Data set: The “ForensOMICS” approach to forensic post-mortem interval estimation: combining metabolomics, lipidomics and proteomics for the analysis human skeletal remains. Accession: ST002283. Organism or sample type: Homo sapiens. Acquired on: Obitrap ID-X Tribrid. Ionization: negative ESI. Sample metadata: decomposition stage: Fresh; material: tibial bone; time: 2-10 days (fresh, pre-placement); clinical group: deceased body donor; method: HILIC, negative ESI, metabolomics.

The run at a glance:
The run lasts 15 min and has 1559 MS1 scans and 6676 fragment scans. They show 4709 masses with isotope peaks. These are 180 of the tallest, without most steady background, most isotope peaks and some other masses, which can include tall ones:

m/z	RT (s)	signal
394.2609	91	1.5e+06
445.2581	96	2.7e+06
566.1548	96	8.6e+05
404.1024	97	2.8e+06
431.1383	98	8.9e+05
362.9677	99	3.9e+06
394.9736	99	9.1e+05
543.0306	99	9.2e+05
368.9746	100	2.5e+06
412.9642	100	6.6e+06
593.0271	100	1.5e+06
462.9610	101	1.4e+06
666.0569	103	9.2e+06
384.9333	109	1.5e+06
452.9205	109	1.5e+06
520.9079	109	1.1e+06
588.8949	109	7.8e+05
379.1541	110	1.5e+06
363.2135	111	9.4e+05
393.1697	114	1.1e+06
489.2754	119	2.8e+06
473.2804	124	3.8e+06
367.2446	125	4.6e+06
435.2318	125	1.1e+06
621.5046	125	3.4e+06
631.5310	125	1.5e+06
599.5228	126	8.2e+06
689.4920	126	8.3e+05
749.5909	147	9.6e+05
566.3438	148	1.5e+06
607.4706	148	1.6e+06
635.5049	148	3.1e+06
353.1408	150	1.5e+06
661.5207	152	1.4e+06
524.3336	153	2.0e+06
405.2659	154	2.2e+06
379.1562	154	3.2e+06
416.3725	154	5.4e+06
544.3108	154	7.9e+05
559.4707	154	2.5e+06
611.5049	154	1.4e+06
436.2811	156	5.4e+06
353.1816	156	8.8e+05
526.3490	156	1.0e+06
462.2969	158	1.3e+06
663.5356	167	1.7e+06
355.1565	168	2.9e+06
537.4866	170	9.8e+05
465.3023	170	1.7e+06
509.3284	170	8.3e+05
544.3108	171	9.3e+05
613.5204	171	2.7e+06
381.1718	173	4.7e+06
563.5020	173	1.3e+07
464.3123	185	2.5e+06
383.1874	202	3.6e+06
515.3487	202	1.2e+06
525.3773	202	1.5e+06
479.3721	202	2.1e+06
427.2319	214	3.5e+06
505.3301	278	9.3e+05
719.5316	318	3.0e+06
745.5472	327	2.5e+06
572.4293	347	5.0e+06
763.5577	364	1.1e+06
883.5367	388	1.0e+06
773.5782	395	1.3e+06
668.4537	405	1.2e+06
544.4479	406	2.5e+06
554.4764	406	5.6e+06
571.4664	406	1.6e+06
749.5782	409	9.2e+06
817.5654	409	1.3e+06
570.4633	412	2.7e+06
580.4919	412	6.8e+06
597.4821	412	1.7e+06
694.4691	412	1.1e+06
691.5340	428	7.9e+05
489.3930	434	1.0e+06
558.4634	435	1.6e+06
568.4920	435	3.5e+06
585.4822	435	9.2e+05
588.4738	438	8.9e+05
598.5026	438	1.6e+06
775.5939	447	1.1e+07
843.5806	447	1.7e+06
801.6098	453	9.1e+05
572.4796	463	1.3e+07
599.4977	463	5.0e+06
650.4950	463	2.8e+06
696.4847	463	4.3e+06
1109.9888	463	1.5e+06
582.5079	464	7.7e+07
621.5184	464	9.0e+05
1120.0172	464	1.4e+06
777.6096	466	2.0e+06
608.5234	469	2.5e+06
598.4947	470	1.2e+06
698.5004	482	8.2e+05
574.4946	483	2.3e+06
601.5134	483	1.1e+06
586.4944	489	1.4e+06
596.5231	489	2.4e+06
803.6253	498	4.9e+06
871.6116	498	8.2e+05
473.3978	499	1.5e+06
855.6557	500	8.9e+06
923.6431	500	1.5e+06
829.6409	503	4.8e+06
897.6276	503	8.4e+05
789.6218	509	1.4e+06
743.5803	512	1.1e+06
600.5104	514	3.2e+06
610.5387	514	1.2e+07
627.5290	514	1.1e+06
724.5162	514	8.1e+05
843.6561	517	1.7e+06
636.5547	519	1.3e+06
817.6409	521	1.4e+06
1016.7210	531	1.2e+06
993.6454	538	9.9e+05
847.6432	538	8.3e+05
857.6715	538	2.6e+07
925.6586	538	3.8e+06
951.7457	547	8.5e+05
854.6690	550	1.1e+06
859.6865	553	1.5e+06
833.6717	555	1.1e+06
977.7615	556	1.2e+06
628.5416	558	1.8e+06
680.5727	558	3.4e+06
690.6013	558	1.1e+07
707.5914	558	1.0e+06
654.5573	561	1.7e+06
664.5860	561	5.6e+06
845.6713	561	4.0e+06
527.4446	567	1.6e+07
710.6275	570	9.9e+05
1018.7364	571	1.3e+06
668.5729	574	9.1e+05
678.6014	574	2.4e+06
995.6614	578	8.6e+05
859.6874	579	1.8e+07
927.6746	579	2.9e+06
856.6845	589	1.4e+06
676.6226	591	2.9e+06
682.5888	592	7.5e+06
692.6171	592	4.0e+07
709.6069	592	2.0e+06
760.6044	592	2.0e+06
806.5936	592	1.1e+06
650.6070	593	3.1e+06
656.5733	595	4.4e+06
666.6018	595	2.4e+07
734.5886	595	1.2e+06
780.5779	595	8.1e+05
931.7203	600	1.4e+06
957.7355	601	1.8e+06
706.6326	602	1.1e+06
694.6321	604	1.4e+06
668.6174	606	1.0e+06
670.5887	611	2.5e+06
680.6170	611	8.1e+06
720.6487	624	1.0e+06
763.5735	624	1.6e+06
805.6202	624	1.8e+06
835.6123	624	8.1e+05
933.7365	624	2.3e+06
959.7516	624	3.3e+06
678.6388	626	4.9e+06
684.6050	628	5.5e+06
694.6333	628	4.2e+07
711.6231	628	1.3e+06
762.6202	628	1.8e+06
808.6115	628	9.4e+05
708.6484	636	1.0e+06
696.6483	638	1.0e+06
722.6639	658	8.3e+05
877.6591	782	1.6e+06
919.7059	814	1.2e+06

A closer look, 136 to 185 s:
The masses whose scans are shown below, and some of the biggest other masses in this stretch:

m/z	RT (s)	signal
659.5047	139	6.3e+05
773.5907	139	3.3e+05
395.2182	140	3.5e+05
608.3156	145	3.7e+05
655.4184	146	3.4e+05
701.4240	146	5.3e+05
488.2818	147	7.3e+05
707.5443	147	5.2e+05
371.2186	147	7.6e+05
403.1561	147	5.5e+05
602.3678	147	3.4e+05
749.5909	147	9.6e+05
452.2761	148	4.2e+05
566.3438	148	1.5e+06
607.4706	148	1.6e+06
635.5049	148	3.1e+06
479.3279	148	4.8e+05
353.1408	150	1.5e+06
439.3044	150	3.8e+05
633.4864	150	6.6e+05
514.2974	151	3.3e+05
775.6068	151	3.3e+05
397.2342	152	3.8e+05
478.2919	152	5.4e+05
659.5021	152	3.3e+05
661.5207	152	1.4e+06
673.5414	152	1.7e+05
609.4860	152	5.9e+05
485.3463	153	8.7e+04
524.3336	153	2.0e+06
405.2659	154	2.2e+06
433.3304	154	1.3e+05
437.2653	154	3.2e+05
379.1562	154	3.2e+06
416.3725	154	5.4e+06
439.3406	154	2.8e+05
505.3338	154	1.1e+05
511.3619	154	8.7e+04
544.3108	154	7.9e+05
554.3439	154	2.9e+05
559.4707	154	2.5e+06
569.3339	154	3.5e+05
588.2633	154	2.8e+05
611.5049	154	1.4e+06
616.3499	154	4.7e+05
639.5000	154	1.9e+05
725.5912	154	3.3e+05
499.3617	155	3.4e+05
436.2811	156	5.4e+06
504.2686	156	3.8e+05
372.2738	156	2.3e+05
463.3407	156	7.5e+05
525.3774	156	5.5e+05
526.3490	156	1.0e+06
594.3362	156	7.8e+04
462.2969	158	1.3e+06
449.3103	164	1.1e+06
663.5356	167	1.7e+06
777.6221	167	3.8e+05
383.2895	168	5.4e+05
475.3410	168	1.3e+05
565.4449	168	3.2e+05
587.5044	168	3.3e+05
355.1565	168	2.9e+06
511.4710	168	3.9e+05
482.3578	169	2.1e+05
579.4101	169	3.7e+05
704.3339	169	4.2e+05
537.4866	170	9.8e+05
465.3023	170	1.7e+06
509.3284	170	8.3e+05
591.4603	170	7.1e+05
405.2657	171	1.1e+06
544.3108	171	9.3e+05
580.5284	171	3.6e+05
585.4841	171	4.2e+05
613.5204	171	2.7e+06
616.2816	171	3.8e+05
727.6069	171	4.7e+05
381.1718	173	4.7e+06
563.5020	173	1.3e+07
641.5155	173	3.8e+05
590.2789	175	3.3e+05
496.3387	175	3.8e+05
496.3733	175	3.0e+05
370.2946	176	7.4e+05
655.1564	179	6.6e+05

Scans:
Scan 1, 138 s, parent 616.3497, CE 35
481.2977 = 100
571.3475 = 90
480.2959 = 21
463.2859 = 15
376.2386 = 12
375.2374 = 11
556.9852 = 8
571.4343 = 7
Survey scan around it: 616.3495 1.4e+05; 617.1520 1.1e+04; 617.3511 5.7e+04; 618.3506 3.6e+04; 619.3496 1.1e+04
Ranked ion formulas (unconfirmed): C34H50NO9-, score 0.13.

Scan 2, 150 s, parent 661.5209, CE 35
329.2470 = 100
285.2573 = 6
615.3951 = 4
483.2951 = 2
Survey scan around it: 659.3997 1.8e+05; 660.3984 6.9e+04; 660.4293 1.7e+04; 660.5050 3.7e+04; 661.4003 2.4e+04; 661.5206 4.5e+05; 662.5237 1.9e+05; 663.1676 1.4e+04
C44H69O4-; most likely C44H70O4 as [M-H]-. No structure assigned. This scan alone may not settle the call. Confidence 0.82.

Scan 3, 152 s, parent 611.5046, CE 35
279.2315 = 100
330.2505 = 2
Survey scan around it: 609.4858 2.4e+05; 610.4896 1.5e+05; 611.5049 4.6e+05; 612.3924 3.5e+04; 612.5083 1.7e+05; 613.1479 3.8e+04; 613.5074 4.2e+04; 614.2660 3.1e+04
Best ion formula, uncertain: C40H67O4-. Confidence 0.85.

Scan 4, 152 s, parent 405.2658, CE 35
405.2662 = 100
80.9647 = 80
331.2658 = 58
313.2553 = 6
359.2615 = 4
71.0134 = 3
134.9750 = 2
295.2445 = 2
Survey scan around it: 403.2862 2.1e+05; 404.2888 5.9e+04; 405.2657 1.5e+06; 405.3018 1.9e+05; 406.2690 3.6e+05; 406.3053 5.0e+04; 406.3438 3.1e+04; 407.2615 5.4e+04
Losses from the precursor: C2H2O3 to 331.2658. Ranked ion formulas (unconfirmed): C21H41O5S-, score 0.42.

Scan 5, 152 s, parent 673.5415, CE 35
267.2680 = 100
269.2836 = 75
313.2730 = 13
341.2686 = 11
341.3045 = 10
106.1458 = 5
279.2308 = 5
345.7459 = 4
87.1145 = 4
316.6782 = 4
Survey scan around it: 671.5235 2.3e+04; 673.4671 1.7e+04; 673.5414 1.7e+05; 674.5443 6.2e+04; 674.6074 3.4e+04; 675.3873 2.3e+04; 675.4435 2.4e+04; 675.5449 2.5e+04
Ranked ion formulas (unconfirmed): C42H73O6-, score 0.79; C43H69N4O2-, score 0.10. If right, neutral C42H74O6, [M-H]-. If C42H73O6-: fragment formulas: 269.2836 C18H37O-, 267.2680 C18H35O-.

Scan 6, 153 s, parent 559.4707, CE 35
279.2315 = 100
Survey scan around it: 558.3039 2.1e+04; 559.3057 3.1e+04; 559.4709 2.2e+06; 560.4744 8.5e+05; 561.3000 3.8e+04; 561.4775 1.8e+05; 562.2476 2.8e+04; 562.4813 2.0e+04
Composition C36H63O4-; not identified further. This scan alone may not settle the call. Confidence 0.97.

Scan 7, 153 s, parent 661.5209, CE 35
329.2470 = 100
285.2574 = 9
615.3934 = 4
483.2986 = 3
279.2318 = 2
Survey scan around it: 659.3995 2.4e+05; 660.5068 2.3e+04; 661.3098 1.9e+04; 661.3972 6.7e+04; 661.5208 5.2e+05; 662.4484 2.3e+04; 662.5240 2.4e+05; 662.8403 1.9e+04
Peaks explained: 329.2470 C22H33O2-, 285.2574 C21H33-. Best ion formula, uncertain: C44H69O4-. Confidence 0.64.
Possible structures for C44H70O4 [M-H]- (probability): 45% CCC=CCC=CCC=CCC=CCC=CCCCCCC(=O)OC(C=CCC=CCC=CCCCCC)CCCCCCCC(=O)O; 55% other

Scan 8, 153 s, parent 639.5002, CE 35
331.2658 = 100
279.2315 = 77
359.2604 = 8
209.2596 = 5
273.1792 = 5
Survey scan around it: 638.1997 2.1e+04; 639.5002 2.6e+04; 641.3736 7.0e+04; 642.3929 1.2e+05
C41H67O5-; most likely C41H68O5 as [M-H]-. No structure assigned. This scan alone may not settle the call. Confidence 0.70.

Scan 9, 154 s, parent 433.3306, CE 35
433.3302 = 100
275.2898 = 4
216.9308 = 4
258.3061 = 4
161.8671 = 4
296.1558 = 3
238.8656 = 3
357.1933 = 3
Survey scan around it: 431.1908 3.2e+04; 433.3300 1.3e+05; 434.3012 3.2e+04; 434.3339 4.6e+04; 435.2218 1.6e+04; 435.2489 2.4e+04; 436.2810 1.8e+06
Best ion formula, uncertain: C27H45O4-. This scan alone may not settle the call.

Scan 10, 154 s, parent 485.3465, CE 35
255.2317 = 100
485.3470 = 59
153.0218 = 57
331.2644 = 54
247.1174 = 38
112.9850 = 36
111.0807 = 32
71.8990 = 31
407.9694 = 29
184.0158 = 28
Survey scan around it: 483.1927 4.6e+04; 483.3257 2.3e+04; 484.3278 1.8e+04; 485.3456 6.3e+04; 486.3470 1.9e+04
Composition C27H49O7-; not identified further. This scan alone may not settle the call.

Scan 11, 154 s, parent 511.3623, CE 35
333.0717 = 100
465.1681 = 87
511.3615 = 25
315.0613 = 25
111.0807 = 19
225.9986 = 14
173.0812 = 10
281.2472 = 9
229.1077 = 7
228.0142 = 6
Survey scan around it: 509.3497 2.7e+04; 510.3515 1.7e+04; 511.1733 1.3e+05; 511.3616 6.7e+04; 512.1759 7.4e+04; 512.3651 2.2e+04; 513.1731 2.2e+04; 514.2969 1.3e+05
Assigned product ions: 281.2472 C18H33O2-, 229.1077 C11H17O5-, 173.0812 C8H13O4-, 111.0807 C7H11O-. Best ion formula, uncertain: C29H51O7-. Much of the strong signal is not assigned to this ion. The spectrum may be mixed.

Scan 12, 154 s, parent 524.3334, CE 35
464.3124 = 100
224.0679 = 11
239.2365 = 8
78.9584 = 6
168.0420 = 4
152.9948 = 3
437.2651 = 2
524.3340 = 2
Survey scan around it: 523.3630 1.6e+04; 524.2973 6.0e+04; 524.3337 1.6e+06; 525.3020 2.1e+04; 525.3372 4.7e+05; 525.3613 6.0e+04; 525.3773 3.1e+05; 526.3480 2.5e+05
Losses from the precursor: C2H4O2 to 464.3124. Assigned ions: 464.3124 C23H47NO6P-, 239.2365 C16H31O-, 224.0679 C7H15NO5P-, 78.9584 O3P-. C25H51NO8P-; most likely C24H50NO6P as [M+HCOO]-. No structure assigned. Confidence 0.97. Likely class: Glycerophospholipids.

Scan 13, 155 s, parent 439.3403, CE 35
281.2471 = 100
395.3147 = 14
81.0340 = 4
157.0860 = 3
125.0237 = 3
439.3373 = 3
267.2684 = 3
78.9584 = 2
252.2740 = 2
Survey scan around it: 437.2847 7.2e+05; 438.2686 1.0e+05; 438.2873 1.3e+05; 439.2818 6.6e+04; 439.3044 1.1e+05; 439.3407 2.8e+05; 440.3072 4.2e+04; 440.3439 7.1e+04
Best ion formula, uncertain: C26H47O5-. Another ion of the same compound would help confirm this. Confidence 0.87.

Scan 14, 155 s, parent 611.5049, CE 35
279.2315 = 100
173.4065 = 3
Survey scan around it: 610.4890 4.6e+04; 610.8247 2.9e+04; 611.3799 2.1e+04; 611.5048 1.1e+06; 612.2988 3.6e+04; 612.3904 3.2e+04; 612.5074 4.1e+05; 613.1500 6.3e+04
C40H67O4-; most likely C40H68O4 as [M-H]-. No structure assigned. Confidence 0.89. Likely class: Fatty Acyls. This scan alone may not settle the call.
Possible structures for C40H68O4 [M-H]- (probability): 26% CCCCCC=CCC=CCC=CC(CCCCCCCC(=O)O)OC(=O)CCCCCCCC=CCC=CCCCCC; 4% CCCCCC=CCC=CCCCCCCCC(=O)OCC=CCOC(=O)CCCCCCCC=CCC=CCCCCC; 3% CCC=CCC=CCC=CCC=CCCCCCCCCC(=O)OC(C=CCCCCCCCC)CCCCCCC(=O)O; 67% other

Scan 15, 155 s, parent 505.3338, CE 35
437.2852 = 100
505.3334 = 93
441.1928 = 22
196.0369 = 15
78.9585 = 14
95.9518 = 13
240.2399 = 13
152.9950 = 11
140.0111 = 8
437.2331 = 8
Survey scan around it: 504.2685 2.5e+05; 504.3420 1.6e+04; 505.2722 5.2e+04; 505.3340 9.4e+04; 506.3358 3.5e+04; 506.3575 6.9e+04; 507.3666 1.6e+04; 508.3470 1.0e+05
Ranked ion formulas (unconfirmed): C26H50O7P-, score 0.12.

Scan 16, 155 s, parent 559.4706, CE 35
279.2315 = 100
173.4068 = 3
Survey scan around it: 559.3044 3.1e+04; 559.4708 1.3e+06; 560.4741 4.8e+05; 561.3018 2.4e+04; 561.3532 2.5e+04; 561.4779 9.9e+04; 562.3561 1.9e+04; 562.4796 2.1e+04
Composition C36H63O4-; not identified further. This scan alone may not settle the call. Confidence 0.97.

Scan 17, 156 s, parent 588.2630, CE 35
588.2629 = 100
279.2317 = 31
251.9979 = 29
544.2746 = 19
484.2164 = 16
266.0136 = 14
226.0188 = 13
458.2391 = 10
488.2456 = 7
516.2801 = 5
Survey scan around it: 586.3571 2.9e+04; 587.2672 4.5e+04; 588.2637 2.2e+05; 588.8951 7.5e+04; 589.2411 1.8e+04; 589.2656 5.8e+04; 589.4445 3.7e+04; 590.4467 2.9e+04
Losses from the precursor: CO2 to 544.2746. Ranked ion formulas (unconfirmed): C27H42NO13-, score 0.51. If right, neutral C27H43NO13, [M-H]-. If C27H42NO13-: assigned ions: 544.2746 C26H42NO11-, 279.2317 C18H31O2-, 251.9979 C6H6NO10-.

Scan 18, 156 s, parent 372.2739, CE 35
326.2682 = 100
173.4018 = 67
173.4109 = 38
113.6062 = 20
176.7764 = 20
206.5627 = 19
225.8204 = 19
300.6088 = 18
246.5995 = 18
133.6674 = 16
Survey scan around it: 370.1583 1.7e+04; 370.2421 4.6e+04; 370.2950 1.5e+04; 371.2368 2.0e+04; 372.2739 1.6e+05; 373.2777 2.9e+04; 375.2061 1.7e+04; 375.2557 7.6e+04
Losses from the precursor: CH2O2 to 326.2682. Best ion formula, uncertain: C20H38NO5-. Much of the strong signal is not assigned to this ion.

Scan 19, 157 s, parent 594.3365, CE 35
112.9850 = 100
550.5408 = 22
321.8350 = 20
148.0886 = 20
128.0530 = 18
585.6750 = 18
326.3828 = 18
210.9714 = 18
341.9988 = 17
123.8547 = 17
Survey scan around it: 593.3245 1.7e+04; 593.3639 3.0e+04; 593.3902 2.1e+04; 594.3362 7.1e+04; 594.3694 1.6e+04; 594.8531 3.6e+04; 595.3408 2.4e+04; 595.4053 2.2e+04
Best ion formula, uncertain: C26H54NNaO10P-. Another ion of the same compound would help confirm this.

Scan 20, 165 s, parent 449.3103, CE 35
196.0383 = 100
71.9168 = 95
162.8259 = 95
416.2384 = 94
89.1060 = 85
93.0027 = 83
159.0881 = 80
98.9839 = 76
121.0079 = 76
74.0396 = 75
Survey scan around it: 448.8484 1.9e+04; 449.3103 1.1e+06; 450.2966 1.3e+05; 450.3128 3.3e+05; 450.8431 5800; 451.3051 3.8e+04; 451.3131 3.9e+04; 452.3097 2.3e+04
Best ion formula, uncertain: C27H45O3S-. Another ion of the same compound would help confirm this. Much of the strong signal is not assigned to this ion.

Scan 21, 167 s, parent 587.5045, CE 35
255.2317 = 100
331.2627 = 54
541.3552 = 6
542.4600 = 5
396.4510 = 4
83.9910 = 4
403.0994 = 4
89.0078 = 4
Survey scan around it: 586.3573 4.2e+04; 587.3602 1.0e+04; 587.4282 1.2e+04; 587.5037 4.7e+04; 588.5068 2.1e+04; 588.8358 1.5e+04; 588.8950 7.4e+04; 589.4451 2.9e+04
Best ion formula, uncertain: C38H67O4-. This scan alone may not settle the call. Confidence 0.69.

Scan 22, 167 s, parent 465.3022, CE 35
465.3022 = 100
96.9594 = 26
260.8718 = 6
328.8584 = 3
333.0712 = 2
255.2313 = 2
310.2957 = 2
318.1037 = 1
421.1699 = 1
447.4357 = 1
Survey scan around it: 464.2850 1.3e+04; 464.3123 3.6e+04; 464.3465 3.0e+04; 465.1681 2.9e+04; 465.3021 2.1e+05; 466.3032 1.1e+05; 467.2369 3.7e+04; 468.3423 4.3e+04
Fragments: 255.2313 C16H31O2-, 96.9594 HO4S-. Tentatively cholesterol sulfate, CC(C)CCCC(C)C1CCC2C3CC=C4CC(OS(=O)(=O)O)CCC4(C)C3CCC12C or a related isomer (C27H46O4S, [M-H]-). Confidence 0.61.
Possible structures for C27H46O4S [M-H]- (probability): 28% cholesterol sulfate, CC(C)CCCC(C)C1CCC2C3CC=C4CC(OS(=O)(=O)O)CCC4(C)C3CCC12C; 3% CC(CCC(C)(C)C)C1CCC2C3CC=C4CC(OS(=O)(=O)O)CCC4(C)C3CCC12C; 69% other

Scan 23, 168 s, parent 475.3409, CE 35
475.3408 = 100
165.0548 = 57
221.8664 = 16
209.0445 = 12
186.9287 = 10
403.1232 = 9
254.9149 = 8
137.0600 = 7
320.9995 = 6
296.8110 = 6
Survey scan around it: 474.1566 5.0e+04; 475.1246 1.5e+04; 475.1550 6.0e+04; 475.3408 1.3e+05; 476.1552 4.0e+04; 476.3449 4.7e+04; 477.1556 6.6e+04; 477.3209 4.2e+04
Best ion formula, uncertain: C29H47O5-. This scan alone may not settle the call.

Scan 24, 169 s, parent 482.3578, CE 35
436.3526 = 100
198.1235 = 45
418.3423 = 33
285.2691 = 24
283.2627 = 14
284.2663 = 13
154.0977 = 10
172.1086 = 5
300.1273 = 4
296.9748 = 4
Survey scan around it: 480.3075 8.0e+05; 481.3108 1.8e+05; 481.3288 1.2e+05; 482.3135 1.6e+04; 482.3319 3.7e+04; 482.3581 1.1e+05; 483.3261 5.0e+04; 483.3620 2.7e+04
Losses from the precursor: CH2O2 to 436.3526, CH2O2 + H2O to 418.3423. Best ion formula, uncertain: C26H48N3O5-. Confidence 0.78. Likely class: Carboxylic acids and derivatives. This scan alone may not settle the call.

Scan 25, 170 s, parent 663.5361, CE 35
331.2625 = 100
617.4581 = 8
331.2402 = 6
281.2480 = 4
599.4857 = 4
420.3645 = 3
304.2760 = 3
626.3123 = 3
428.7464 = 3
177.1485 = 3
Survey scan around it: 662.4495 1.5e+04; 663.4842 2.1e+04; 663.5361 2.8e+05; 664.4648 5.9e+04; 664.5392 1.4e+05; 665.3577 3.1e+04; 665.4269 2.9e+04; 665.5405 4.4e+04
Best ion formula, uncertain: C44H71O4-. This scan alone may not settle the call. Confidence 0.84.

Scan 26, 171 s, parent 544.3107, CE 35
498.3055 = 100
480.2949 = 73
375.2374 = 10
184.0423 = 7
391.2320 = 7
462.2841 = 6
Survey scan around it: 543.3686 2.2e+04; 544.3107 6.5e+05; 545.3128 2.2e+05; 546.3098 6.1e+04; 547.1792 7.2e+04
Losses from the precursor: CH2O2 to 498.3055, CH2O2 + H2O to 480.2949. Ranked ion formulas (unconfirmed): C31H46NO5S-, score 0.19.

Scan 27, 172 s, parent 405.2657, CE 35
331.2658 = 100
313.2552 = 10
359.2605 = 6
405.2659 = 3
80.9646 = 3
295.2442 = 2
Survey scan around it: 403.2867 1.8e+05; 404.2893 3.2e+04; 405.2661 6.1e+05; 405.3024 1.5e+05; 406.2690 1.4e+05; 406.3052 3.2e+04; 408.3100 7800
Losses from the precursor: C2H2O3 to 331.2658. Ranked ion formulas (unconfirmed): C24H37O5-, score 0.77. If C24H37O5-: fragments: 359.2605 C23H35O3-, 331.2658 C22H35O2-, 313.2552 C22H33O-.

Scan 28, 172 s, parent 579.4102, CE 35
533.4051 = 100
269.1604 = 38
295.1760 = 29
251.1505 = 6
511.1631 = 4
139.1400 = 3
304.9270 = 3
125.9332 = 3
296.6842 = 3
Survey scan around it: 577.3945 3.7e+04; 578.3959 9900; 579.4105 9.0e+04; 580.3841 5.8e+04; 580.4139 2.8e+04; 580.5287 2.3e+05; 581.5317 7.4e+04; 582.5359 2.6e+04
Losses from the precursor: CH2O2 to 533.4051. Ranked ion formulas (unconfirmed): C30H59O10-, score 0.72. If C30H59O10-: peaks explained: 533.4051 C29H57O8-, 295.1760 C13H27O7-, 269.1604 C11H25O7-, 251.1505 C11H23O6-.

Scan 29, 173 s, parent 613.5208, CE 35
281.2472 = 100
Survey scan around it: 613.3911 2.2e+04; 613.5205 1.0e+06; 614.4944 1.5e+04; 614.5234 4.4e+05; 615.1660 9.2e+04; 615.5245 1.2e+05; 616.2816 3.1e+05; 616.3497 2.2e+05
Best ion formula, uncertain: C40H69O4-. This scan alone may not settle the call. Confidence 0.83.

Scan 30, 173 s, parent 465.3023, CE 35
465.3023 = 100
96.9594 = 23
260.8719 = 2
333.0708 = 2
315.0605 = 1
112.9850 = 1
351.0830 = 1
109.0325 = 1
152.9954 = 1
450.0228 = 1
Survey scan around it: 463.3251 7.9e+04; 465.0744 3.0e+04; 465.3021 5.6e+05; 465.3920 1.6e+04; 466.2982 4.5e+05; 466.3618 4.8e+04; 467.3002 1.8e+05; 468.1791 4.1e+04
Tentatively cholesterol sulfate, CC(C)CCCC(C)C1CCC2C3CC=C4CC(OS(=O)(=O)O)CCC4(C)C3CCC12C or a related isomer (C27H46O4S, [M-H]-). Confidence 0.61. Likely class: Steroids and steroid derivatives.
Possible structures for C27H46O4S [M-H]- (probability): 44% cholesterol sulfate, CC(C)CCCC(C)C1CCC2C3CC=C4CC(OS(=O)(=O)O)CCC4(C)C3CCC12C; 56% other

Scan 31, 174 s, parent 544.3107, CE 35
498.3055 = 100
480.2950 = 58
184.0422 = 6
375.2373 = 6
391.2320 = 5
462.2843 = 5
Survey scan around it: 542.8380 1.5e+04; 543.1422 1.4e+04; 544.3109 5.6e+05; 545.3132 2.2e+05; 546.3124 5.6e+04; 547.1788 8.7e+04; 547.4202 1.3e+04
Losses from the precursor: CH2O2 to 498.3055, CH2O2 + H2O to 480.2950. Ranked ion formulas (unconfirmed): C31H46NO5S-, score 0.15.

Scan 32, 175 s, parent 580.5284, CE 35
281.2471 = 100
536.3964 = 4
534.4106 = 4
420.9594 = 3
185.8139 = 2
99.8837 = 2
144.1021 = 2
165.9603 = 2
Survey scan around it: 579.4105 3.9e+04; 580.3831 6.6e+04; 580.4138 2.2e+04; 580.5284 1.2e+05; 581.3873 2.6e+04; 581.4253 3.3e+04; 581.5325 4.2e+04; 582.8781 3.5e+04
Best ion formula, uncertain: C36H70NO4-. Confidence 0.68.

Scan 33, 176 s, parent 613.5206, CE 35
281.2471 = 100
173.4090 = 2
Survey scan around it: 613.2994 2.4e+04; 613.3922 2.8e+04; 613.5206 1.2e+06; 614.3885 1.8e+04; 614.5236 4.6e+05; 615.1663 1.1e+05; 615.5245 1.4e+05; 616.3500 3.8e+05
Best ion formula, uncertain: C40H69O4-. This scan alone may not settle the call. Confidence 0.78.

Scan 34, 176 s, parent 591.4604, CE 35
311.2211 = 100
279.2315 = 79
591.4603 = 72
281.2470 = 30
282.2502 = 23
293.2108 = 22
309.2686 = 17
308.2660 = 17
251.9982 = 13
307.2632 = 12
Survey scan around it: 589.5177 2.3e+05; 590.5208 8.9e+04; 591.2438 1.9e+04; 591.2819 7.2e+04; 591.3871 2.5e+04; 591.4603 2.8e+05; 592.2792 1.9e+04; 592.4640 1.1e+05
Peaks explained: 311.2211 C18H31O4-, 293.2108 C18H29O3-, 281.2470 C18H33O2-, 279.2315 C18H31O2-. C36H63O6-; most likely C36H64O6 as [M-H]-. No structure assigned. Confidence 0.92. Likely class: Fatty Acyls.
Possible structures for C36H64O6 [M-H]- (probability): 6% CCCCCC=CCC=CCCCCCCCC(=O)OC(CCCCC)C(O)C=CC(O)CCCCCCCC(=O)O (in silico); 5% 12-(12-hydroxy-2-oxooctadec-9-enoyl)oxyoctadec-9-enoic acid, CCCCCCC(O)CC=CCCCCCCC(=O)C(=O)OC(CC=CCCCCCCCC(=O)O)CCCCCC; 89% other

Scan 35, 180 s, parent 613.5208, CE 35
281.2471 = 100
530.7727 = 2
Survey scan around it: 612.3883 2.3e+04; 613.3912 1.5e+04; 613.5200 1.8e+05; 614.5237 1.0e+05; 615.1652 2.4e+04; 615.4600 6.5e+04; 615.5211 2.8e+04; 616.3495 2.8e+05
Best ion formula, uncertain: C40H69O4-. Confidence 0.65.

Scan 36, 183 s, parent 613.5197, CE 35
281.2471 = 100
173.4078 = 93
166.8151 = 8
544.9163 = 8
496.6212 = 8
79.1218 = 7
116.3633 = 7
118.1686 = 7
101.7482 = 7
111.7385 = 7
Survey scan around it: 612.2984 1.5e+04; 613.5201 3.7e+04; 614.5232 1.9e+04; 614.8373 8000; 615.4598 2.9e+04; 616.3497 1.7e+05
Composition C40H69O4-; not identified further. Confidence 0.91.

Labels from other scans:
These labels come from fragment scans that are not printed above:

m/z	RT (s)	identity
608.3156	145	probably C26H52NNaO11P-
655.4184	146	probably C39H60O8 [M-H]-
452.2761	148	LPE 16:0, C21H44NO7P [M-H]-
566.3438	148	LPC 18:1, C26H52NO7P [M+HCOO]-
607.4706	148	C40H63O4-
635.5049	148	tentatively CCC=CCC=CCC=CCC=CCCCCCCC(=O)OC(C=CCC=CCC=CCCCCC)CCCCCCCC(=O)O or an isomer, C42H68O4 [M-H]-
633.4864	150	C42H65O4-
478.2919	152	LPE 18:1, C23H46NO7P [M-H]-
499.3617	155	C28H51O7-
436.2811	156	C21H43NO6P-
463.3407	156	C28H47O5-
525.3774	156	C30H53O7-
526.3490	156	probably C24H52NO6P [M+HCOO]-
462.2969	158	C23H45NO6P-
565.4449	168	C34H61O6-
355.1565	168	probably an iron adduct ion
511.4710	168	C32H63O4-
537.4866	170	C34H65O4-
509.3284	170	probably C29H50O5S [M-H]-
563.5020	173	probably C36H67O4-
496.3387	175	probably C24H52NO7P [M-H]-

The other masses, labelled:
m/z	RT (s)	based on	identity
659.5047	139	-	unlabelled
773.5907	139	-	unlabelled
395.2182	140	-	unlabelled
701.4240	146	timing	probably [M+HCOO]- of the molecule that gives 655.4184 (C39H60O8)
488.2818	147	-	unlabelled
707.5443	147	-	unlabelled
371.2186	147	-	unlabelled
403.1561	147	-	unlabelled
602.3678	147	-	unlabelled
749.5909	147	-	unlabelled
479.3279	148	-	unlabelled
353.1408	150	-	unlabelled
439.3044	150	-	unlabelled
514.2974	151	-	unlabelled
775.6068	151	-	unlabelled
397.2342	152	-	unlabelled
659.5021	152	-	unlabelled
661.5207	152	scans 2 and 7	probably C44H70O4 [M-H]-
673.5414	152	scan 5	unlabelled
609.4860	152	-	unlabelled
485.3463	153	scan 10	probably C27H49O7-
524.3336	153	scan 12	probably C24H50NO6P [M+HCOO]-
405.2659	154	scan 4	unlabelled
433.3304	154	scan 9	tentatively C27H45O4-
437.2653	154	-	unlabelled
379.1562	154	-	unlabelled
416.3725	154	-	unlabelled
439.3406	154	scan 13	tentatively C26H47O5-
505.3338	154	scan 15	unlabelled
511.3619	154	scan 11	tentatively C29H51O7- (the spectrum may be mixed)
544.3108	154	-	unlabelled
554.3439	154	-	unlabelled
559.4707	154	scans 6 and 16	probably C36H63O4-
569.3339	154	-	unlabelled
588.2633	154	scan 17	unlabelled
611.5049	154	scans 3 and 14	probably C40H68O4 [M-H]-
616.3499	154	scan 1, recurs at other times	unlabelled (perhaps background, or a peak's tail)
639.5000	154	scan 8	probably C41H68O5 [M-H]-
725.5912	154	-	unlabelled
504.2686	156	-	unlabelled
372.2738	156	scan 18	tentatively C20H38NO5- (the spectrum may be mixed)
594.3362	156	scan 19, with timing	probably [M+HCOO+HCOONa]- of the molecule that gives 526.3490 (C24H52NO6P)
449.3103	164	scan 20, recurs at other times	tentatively C27H45O3S- (the spectrum may be mixed) (perhaps background, or a peak's tail)
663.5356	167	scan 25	tentatively C44H71O4-
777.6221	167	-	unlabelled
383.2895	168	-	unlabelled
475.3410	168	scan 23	tentatively C29H47O5-
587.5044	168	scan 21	tentatively C38H67O4-
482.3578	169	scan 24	tentatively C26H48N3O5-
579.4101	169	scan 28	unlabelled
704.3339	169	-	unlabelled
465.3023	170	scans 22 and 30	tentatively cholesterol sulfate or an isomer, C27H46O4S [M-H]-
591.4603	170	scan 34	probably C36H64O6 [M-H]-
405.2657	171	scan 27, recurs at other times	unlabelled (perhaps background, or a peak's tail)
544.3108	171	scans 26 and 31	unlabelled
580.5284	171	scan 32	tentatively C36H70NO4-
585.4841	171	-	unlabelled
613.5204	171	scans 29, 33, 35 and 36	tentatively C40H69O4-
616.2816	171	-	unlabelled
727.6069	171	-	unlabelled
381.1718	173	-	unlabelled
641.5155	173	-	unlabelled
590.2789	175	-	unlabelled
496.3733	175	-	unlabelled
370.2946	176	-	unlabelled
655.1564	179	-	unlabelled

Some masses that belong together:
- At 146 s, 2 masses probably come from one molecule, C39H60O8: 655.4184 [M-H]- and 701.4240 [M+HCOO]-.
- At 156 s, 2 masses probably come from one molecule, C24H52NO6P: 526.3490 [M+HCOO]- and 594.3362 [M+HCOO+HCOONa]-.